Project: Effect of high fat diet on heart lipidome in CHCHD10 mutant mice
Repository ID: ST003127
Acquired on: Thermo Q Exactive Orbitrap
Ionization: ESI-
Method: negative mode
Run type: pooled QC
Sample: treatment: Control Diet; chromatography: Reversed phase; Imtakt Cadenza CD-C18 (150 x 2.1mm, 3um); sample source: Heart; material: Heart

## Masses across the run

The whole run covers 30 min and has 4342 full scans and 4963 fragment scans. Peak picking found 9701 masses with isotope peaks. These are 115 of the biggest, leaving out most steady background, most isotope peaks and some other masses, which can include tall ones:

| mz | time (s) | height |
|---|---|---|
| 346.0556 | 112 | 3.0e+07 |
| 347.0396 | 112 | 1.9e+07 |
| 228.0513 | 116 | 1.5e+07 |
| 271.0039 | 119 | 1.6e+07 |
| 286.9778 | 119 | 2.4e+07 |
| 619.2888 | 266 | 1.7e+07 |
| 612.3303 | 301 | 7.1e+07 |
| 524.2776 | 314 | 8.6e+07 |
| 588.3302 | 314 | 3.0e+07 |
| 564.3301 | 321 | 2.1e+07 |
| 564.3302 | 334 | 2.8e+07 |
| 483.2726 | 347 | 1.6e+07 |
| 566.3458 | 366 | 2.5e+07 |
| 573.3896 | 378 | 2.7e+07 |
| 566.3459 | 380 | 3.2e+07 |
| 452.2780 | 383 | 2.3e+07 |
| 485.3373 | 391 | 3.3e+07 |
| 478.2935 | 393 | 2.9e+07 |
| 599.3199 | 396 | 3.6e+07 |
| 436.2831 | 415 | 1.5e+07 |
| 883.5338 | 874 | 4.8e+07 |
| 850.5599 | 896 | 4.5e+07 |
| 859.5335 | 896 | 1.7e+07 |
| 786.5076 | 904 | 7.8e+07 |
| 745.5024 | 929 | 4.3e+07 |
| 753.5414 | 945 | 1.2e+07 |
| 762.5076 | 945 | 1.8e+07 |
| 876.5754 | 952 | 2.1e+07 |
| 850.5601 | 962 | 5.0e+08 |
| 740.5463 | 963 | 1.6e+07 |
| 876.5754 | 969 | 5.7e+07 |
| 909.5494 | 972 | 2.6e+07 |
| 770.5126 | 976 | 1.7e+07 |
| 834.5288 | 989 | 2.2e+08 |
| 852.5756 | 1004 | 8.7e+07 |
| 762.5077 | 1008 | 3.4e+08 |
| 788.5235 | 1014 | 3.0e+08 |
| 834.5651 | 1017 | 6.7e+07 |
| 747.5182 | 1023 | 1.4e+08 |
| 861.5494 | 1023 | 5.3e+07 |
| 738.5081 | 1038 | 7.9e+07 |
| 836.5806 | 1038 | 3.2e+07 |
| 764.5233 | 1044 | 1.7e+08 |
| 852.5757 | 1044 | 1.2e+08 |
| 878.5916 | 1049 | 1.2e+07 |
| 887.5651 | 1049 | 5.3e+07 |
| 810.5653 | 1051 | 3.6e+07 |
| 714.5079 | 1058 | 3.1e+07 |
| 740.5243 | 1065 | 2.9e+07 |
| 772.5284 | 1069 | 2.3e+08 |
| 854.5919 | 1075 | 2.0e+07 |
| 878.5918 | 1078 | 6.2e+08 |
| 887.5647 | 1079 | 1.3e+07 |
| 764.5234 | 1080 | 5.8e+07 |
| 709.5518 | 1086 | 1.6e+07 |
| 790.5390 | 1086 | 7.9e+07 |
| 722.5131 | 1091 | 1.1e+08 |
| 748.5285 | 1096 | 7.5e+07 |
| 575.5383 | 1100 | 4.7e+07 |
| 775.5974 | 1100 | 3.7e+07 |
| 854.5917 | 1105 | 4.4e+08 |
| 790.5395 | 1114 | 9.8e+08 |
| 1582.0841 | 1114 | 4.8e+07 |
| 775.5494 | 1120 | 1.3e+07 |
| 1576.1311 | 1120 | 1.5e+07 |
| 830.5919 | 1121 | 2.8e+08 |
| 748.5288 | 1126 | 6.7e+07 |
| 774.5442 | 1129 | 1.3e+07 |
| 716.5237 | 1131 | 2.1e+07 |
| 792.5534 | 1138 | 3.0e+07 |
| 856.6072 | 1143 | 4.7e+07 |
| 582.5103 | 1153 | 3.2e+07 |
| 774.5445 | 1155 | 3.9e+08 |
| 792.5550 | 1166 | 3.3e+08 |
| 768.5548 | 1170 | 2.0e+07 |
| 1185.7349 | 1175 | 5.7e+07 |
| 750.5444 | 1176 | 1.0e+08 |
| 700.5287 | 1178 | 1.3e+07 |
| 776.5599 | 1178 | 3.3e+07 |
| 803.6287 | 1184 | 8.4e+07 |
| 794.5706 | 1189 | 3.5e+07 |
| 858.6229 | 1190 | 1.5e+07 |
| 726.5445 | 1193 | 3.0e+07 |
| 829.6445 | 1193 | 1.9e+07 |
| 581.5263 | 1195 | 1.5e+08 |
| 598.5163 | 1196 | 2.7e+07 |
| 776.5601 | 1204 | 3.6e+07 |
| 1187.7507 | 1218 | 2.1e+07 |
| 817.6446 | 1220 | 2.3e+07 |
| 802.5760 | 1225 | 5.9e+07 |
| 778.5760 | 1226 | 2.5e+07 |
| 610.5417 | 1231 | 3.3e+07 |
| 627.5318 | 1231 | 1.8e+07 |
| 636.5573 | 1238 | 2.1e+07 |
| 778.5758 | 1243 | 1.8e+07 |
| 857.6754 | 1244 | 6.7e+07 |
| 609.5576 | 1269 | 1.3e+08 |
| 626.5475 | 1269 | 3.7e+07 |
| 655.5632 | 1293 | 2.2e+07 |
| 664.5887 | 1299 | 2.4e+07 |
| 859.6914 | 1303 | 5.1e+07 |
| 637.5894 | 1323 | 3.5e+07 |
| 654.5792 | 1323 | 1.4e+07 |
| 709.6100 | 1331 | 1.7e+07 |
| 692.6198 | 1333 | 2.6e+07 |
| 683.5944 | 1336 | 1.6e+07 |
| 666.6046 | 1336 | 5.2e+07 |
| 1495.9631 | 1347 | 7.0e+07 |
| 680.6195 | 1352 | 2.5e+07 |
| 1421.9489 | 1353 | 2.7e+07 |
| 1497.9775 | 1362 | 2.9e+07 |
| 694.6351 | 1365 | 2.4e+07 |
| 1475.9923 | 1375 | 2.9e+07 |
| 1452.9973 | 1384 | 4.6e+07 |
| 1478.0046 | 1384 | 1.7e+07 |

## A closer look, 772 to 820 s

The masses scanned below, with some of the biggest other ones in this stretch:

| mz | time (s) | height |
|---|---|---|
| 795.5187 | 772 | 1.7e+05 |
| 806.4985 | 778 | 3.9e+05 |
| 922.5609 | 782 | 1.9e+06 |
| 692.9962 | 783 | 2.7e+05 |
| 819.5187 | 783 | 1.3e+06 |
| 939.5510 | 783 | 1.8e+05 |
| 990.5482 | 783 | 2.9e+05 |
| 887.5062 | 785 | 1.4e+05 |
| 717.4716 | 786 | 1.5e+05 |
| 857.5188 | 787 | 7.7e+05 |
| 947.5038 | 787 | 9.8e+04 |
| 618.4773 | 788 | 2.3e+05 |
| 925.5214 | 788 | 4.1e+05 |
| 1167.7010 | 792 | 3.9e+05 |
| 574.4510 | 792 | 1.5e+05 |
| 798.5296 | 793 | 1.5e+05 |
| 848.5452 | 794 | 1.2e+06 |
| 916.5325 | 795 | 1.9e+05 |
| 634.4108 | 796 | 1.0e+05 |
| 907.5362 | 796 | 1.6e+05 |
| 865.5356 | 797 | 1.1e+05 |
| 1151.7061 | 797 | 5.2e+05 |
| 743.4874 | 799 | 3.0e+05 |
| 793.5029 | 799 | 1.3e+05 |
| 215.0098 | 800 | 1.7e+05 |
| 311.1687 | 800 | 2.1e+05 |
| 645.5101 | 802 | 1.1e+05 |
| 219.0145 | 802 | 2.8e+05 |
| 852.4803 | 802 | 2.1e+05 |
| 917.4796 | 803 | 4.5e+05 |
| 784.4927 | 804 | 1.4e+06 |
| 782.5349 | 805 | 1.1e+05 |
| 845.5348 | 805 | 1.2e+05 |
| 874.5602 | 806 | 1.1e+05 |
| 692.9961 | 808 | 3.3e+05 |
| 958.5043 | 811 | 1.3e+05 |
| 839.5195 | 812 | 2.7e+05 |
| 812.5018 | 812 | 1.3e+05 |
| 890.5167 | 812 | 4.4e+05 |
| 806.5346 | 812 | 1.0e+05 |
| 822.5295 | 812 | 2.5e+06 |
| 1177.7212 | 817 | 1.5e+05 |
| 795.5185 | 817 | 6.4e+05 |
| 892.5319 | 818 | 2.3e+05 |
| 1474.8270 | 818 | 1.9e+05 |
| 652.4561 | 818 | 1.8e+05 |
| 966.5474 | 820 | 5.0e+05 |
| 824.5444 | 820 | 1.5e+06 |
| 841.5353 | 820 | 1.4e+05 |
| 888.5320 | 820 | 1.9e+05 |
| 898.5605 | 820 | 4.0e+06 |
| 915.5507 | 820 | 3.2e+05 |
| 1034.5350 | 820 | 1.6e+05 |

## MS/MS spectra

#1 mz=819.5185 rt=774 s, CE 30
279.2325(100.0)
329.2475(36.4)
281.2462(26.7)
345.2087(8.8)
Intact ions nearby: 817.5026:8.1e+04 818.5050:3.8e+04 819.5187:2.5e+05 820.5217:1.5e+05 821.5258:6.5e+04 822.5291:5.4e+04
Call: Tentative composition C46H76O10P-.
Peak assignments:
279.2325 C18H31O2-
329.2475 C22H33O2-

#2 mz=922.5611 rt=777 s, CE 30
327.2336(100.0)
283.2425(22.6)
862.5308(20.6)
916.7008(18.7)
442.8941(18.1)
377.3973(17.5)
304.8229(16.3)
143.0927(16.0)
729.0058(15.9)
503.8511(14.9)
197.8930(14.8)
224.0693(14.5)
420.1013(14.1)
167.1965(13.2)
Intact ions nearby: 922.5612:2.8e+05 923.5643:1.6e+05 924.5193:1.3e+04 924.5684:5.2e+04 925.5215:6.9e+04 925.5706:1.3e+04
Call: Likely the lipid PC 44:12 (C52H80NO8P, [M+HCOO]-).

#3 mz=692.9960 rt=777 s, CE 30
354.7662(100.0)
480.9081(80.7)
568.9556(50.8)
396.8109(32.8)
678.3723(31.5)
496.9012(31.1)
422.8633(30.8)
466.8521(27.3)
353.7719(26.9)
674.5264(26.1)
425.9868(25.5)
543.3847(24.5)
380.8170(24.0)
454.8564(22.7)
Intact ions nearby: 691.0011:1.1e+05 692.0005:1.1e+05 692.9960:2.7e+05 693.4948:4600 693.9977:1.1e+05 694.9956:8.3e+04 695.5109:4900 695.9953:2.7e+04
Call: Likely inorganic or metal-containing ion.

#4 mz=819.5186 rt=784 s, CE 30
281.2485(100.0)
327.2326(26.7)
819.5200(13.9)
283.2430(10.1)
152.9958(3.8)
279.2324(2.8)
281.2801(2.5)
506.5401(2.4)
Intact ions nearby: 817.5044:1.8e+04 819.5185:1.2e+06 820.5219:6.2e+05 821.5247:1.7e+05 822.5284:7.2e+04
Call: [M-H]- of PG 18:1_22:6, C46H77O10P (rule-based lipid annotation).
Peak assignments:
281.2485 C18H33O2-
283.2430 C21H31-
327.2326 C22H31O2-
819.5200 precursor

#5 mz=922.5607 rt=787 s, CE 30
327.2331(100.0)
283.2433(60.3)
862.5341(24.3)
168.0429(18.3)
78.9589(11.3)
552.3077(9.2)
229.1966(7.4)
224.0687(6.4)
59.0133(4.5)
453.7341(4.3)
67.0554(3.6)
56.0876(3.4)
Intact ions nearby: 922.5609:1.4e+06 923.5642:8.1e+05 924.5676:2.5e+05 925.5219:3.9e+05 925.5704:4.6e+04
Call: Level 3: PC 22:6_22:6 | C52H80NO8P | [M+HCOO]-.
Peak assignments:
59.0133 C2H3O2-
78.9589 O3P-
168.0429 C4H11NO4P-
224.0687 C7H15NO5P-
229.1966 C17H25-
283.2433 C21H31-
327.2331 C22H31O2-

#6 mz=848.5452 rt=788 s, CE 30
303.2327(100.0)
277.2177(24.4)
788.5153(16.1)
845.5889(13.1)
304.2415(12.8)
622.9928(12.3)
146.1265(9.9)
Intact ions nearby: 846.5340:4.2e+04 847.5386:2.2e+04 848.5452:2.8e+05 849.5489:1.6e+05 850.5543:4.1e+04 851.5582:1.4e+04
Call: Likely formula C46H78NO8P ([M+HCOO]-, ion C47H79NO10P-). Class: Glycerophospholipids.
Peak assignments:
277.2177 C18H29O2-
303.2327 C20H31O2-

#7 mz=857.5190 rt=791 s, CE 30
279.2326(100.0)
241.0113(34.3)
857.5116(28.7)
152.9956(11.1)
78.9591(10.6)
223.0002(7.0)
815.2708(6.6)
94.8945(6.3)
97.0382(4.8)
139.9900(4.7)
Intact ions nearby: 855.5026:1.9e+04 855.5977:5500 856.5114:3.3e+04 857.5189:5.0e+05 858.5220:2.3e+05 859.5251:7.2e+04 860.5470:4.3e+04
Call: Level 3: PI 18:2_18:2 | C45H79O13P | [M-H]-.
Peak assignments:
78.9591 O3P-
152.9956 C3H6O5P-
241.0113 C6H10O8P-
279.2326 C18H31O2-
857.5116 precursor

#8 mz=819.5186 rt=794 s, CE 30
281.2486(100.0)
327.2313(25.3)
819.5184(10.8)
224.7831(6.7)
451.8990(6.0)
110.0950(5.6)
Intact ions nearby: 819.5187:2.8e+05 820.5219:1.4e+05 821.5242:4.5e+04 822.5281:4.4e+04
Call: Tentative composition C46H76O10P-.
Peak assignments:
281.2486 C18H33O2-
327.2313 C15H36O5P-
819.5184 precursor

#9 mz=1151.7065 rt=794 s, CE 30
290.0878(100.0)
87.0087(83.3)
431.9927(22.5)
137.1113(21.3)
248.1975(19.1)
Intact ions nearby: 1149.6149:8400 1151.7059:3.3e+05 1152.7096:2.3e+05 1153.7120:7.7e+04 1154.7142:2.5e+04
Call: [M-H]- of C57H104N2O21; a weak lead is GM3 d18:1/16:0, CCCCCCCCCCCCCC=CC(O)C(COC1OC(CO)C(OC2OC(CO)C(O)C(OC3(C(=O)O)CC(O)C(NC(C)=O)C(C(O)C(O)CO)O3)C2O)C(O)C1O)NC(=O)CCCCCCCCCCCCCCC or something close to it. Class: Sphingolipids.
Peak assignments:
87.0087 C3H3O3-
290.0878 C11H16NO8-
431.9927 C13H8N2O15-•
Ranked candidates for C57H104N2O21 [M-H]-:
GM3 d18:1/16:0, CCCCCCCCCCCCCC=CC(O)C(COC1OC(CO)C(OC2OC(CO)C(O)C(OC3(C(=O)O)CC(O)C(NC(C)=O)C(C(O)C(O)CO)O3)C2O)C(O)C1O)NC(=O)CCCCCCCCCCCCCCC (42%)
GM3 d20:1/14:0, CCCCCCCCCCCCCCCC=CC(O)C(COC1OC(CO)C(OC2OC(CO)C(O)C(OC3(C(=O)O)CC(O)C(NC(C)=O)C(C(O)C(O)CO)O3)C2O)C(O)C1O)NC(=O)CCCCCCCCCCCCC (10%)
GM3 d18:0/16:1, CCCCCCCCCC=CCCCCC(=O)NC(COC1OC(CO)C(OC2OC(CO)C(O)C(OC3(C(=O)O)CC(O)C(NC(C)=O)C(C(O)C(O)CO)O3)C2O)C(O)C1O)C(O)CCCCCCCCCCCCCCC (8%)
GM3 d20:0/14:1, CCCCC=CCCCCCCCC(=O)NC(COC1OC(CO)C(OC2OC(CO)C(O)C(OC3(C(=O)O)CC(O)C(NC(C)=O)C(C(O)C(O)CO)O3)C2O)C(O)C1O)C(O)CCCCCCCCCCCCCCCCC (6%)
something else (34%)

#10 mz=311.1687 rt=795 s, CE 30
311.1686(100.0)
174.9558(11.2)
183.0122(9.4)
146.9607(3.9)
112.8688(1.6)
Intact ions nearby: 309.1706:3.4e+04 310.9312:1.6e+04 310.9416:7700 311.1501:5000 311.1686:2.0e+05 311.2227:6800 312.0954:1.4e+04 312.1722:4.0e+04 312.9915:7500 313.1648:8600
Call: Tentative composition C17H27O3S-.

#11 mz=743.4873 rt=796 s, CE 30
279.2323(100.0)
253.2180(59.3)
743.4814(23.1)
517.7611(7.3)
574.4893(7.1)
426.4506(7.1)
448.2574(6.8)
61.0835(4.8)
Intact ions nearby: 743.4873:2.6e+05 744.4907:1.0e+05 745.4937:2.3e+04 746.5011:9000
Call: Tentative composition C40H72O10P-.
Peak assignments:
253.2180 C16H29O2-
279.2323 C18H31O2-
743.4814 precursor

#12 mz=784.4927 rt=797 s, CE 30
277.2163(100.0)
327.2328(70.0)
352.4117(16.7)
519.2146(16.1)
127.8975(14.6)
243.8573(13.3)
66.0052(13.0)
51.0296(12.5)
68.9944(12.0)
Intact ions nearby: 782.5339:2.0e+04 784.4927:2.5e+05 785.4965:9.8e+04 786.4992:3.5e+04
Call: Likely the lipid PE 40:9 (C45H72NO8P, [M-H]-).
Peak assignments:
277.2163 C18H29O2-
327.2328 C22H31O2-
519.2146 C27H36O8P-

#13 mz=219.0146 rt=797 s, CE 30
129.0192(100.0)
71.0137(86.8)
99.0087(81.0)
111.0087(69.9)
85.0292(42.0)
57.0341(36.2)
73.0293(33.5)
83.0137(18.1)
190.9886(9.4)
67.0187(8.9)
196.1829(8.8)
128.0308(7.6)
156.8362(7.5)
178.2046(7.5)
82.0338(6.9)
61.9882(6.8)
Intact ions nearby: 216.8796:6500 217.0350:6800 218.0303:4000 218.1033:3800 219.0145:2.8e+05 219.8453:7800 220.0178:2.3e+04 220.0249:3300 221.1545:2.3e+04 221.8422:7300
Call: The ion is C7H7O8-.
Peak assignments:
57.0341 C3H5O-
67.0187 C4H3O-
71.0137 C3H3O2-
73.0293 C3H5O2-
83.0137 C4H3O2-
85.0292 C4H5O2-
99.0087 C4H3O3-
111.0087 C5H3O3-
129.0192 C5H5O4- (loss of C2H2O4)

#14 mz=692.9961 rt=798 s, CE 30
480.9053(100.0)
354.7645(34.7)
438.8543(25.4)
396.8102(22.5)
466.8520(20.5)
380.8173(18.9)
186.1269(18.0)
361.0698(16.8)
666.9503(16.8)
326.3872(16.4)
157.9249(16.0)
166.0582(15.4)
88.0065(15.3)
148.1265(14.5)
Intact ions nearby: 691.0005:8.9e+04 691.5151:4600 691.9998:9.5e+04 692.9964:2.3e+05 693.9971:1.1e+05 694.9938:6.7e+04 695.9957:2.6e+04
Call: Likely inorganic or metal-containing ion.

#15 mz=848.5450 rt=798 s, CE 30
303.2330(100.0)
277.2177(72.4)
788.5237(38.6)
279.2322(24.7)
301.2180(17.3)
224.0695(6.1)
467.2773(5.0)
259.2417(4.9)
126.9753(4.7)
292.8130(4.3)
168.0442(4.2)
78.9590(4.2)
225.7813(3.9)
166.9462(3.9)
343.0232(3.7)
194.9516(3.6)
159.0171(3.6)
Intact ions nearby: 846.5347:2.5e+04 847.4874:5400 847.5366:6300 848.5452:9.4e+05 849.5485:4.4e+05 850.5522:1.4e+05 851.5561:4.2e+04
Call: Level 3: PC 18:3_20:4 | C46H78NO8P | [M+HCOO]-.
Peak assignments:
78.9590 O3P-
224.0695 C7H15NO5P-
277.2177 C18H29O2-
279.2322 C18H31O2-
301.2180 C20H29O2-
303.2330 C20H31O2-
467.2773 C22H44O8P-
788.5237 C45H75NO8P- (loss of C2H4O2)

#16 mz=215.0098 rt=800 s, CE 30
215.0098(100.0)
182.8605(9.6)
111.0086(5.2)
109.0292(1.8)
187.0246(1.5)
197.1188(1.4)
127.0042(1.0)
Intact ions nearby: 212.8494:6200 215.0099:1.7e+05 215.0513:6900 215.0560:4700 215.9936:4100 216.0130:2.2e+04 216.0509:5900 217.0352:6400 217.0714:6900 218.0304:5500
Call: Likely inorganic or metal-containing ion.

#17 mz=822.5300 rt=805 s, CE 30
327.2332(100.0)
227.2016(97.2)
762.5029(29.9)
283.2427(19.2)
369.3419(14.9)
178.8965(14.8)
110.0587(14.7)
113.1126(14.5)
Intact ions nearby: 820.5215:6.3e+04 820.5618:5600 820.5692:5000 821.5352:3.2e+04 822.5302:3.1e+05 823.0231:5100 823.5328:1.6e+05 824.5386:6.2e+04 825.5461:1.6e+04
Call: A weak lead: PC 36:6, C44H76NO8P, [M+HCOO]-.
Peak assignments:
227.2016 C14H27O2-
283.2427 C21H31-
327.2332 C22H31O2-

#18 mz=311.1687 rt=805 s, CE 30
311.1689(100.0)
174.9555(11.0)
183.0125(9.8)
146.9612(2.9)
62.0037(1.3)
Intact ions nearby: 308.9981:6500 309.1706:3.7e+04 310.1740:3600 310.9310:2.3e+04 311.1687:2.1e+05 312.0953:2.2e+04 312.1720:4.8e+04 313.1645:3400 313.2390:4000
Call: The ion is C17H27O3S-. A better scan would help confirm this.

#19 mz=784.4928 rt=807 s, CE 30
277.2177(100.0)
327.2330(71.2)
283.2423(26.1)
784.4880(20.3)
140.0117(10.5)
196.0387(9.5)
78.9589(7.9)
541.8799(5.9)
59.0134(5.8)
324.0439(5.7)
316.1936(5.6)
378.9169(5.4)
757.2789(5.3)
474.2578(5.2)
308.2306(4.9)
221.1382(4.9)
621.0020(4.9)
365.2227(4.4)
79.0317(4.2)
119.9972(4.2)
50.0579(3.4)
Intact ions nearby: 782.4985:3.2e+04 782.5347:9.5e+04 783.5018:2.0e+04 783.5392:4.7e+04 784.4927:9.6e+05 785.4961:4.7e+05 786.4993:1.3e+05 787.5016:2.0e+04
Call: Fragments are those of a phosphatidylethanolamine. Mass fits PE 18:3_22:6, C45H72NO8P, as [M-H]-.
Peak assignments:
59.0134 C2H3O2-
78.9589 O3P-
140.0117 C2H7NO4P-
196.0387 C5H11NO5P-
277.2177 C18H29O2-
283.2423 C21H31-
324.0439 C17H11NO4P-
327.2330 C22H31O2-
784.4880 precursor

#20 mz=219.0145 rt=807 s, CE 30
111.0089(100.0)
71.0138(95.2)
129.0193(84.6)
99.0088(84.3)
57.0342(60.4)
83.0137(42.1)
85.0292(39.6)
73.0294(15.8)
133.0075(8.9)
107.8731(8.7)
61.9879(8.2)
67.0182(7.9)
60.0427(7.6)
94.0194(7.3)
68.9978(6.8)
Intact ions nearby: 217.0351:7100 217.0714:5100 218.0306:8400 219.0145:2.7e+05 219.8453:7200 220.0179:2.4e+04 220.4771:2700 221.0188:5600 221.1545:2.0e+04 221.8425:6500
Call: The ion is C7H7O8-.
Peak assignments:
57.0342 C3H5O-
67.0182 C4H3O-
68.9978 C3HO2-
71.0138 C3H3O2-
73.0294 C3H5O2-
83.0137 C4H3O2-
85.0292 C4H5O2-
99.0088 C4H3O3-
111.0089 C5H3O3-
129.0193 C5H5O4- (loss of C2H2O4)

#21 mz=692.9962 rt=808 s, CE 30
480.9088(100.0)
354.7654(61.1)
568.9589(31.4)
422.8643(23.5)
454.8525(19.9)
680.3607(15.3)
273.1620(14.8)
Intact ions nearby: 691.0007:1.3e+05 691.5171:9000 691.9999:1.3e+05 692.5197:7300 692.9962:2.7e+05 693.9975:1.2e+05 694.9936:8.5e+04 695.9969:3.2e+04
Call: Likely inorganic or metal-containing ion.

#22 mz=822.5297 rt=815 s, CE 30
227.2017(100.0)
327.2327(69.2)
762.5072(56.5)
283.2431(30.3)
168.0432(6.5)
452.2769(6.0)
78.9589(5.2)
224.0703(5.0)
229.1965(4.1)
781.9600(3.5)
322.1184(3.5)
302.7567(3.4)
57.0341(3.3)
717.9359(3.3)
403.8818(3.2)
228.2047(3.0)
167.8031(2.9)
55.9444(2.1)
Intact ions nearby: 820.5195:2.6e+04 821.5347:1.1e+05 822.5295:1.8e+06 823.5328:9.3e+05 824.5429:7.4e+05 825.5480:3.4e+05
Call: [M+HCOO]- of PC 14:0_22:6, C44H76NO8P (rule-based lipid annotation).
Peak assignments:
78.9589 O3P-
168.0432 C4H11NO4P-
227.2017 C14H27O2-
229.1965 C17H25-
283.2431 C21H31-
327.2327 C22H31O2-
452.2769 C21H43NO7P-
762.5072 C43H73NO8P- (loss of C2H4O2)

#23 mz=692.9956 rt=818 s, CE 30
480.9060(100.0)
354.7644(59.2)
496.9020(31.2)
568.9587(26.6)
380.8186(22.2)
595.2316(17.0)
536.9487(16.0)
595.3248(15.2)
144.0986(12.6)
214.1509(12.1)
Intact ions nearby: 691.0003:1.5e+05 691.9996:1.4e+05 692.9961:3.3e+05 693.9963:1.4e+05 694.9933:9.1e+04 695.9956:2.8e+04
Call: Likely inorganic or metal-containing ion. A better scan would help confirm this.

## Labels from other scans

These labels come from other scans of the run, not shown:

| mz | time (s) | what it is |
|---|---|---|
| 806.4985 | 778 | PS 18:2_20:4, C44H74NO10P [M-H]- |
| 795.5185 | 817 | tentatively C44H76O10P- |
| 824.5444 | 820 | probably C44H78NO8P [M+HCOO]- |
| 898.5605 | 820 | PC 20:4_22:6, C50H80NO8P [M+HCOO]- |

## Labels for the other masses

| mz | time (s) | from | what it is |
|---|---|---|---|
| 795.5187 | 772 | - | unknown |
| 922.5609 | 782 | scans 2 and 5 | likely PC 44:12, C52H80NO8P [M+HCOO]- |
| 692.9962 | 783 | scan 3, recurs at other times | probably an inorganic or metal-containing ion (perhaps background, or a peak's tail) |
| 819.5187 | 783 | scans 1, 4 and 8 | PG 18:1_22:6 or its isomer BMP, C46H77O10P [M-H]- |
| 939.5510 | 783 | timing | probably [M+NO3]- of the molecule that gives 922.5609 (likely PC 44:12) |
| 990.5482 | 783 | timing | probably [M+HCOO+HCOONa]- of the molecule that gives 922.5609 (likely PC 44:12) |
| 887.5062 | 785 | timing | probably [M-H+HCOONa]- of the molecule that gives 819.5187 (PG 18:1_22:6 or its isomer BMP) |
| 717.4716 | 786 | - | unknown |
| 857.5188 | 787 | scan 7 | PI 18:2_18:2, C45H79O13P [M-H]- |
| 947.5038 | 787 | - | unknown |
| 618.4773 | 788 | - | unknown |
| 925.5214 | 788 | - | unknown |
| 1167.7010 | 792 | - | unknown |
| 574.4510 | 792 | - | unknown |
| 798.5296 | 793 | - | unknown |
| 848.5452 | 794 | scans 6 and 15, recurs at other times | PC 18:3_20:4, C46H78NO8P [M+HCOO]- (perhaps background, or a peak's tail) |
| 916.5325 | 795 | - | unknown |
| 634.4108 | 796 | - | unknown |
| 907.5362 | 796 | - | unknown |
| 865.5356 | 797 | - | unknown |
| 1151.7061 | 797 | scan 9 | tentatively GM3 d18:1/16:0 or an isomer, C57H104N2O21 [M-H]- |
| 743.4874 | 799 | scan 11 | tentatively C40H72O10P- |
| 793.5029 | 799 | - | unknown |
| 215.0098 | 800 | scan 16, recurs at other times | probably an inorganic or metal-containing ion (perhaps background, or a peak's tail) |
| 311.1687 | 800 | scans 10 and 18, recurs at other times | tentatively C17H27O3S- (perhaps background, or a peak's tail) |
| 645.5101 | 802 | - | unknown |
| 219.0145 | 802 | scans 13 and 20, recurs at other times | C7H7O8- (perhaps background, or a peak's tail) |
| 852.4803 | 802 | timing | probably [M-H+HCOONa]- of the molecule that gives 784.4927 (likely PE 40:9) |
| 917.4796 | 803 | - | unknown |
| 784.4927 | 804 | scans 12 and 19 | likely PE 40:9, C45H72NO8P [M-H]- |
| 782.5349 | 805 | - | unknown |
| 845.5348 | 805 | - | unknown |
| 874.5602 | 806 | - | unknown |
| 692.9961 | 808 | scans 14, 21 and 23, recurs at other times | probably an inorganic or metal-containing ion (perhaps background, or a peak's tail) |
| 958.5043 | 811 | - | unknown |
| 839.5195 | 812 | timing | probably [M+NO3]- of the molecule that gives 822.5295 (PC 14:0_22:6) |
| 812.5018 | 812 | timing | probably [M+Cl]- of the molecule that gives 822.5295 (PC 14:0_22:6) |
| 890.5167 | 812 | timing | probably [M+HCOO+HCOONa]- of the molecule that gives 822.5295 (PC 14:0_22:6) |
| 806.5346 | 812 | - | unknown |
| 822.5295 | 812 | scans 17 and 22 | PC 14:0_22:6, C44H76NO8P [M+HCOO]- |
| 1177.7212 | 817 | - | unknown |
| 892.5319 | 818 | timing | probably [M+HCOO+HCOONa]- of the molecule that gives 824.5444 (C44H78NO8P) |
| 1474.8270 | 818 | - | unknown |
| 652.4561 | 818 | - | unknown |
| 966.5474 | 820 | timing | probably [M+HCOO+HCOONa]- of the molecule that gives 898.5605 (PC 20:4_22:6) |
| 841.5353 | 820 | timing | probably [M+NO3]- of the molecule that gives 824.5444 (C44H78NO8P) |
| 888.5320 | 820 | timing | probably [M+Cl]- of the molecule that gives 898.5605 (PC 20:4_22:6) |
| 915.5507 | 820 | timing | probably [M+NO3]- of the molecule that gives 898.5605 (PC 20:4_22:6) |
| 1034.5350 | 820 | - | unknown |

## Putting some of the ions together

- At 782 s, 3 masses probably come from one molecule, likely PC 44:12 (C52H80NO8P): 922.5609 [M+HCOO]-, 939.5510 [M+NO3]- and 990.5482 [M+HCOO+HCOONa]-.
- At 783 s, 2 masses probably come from one molecule, PG 18:1_22:6 or its isomer BMP (C46H77O10P): 819.5187 [M-H]- and 887.5062 [M-H+HCOONa]-.
- At 804 s, 2 masses probably come from one molecule, likely PE 40:9 (C45H72NO8P): 784.4927 [M-H]- and 852.4803 [M-H+HCOONa]-.
- At 812 s, 4 masses probably come from one molecule, PC 14:0_22:6 (C44H76NO8P): 822.5295 [M+HCOO]-, 812.5018 [M+Cl]-, 839.5195 [M+NO3]- and 890.5167 [M+HCOO+HCOONa]-.
- At 820 s, 4 masses probably come from one molecule, PC 20:4_22:6 (C50H80NO8P): 898.5605 [M+HCOO]-, 888.5320 [M+Cl]-, 915.5507 [M+NO3]- and 966.5474 [M+HCOO+HCOONa]-.
- At 820 s, 3 masses probably come from one molecule, C44H78NO8P: 824.5444 [M+HCOO]-, 841.5353 [M+NO3]- and 892.5319 [M+HCOO+HCOONa]-.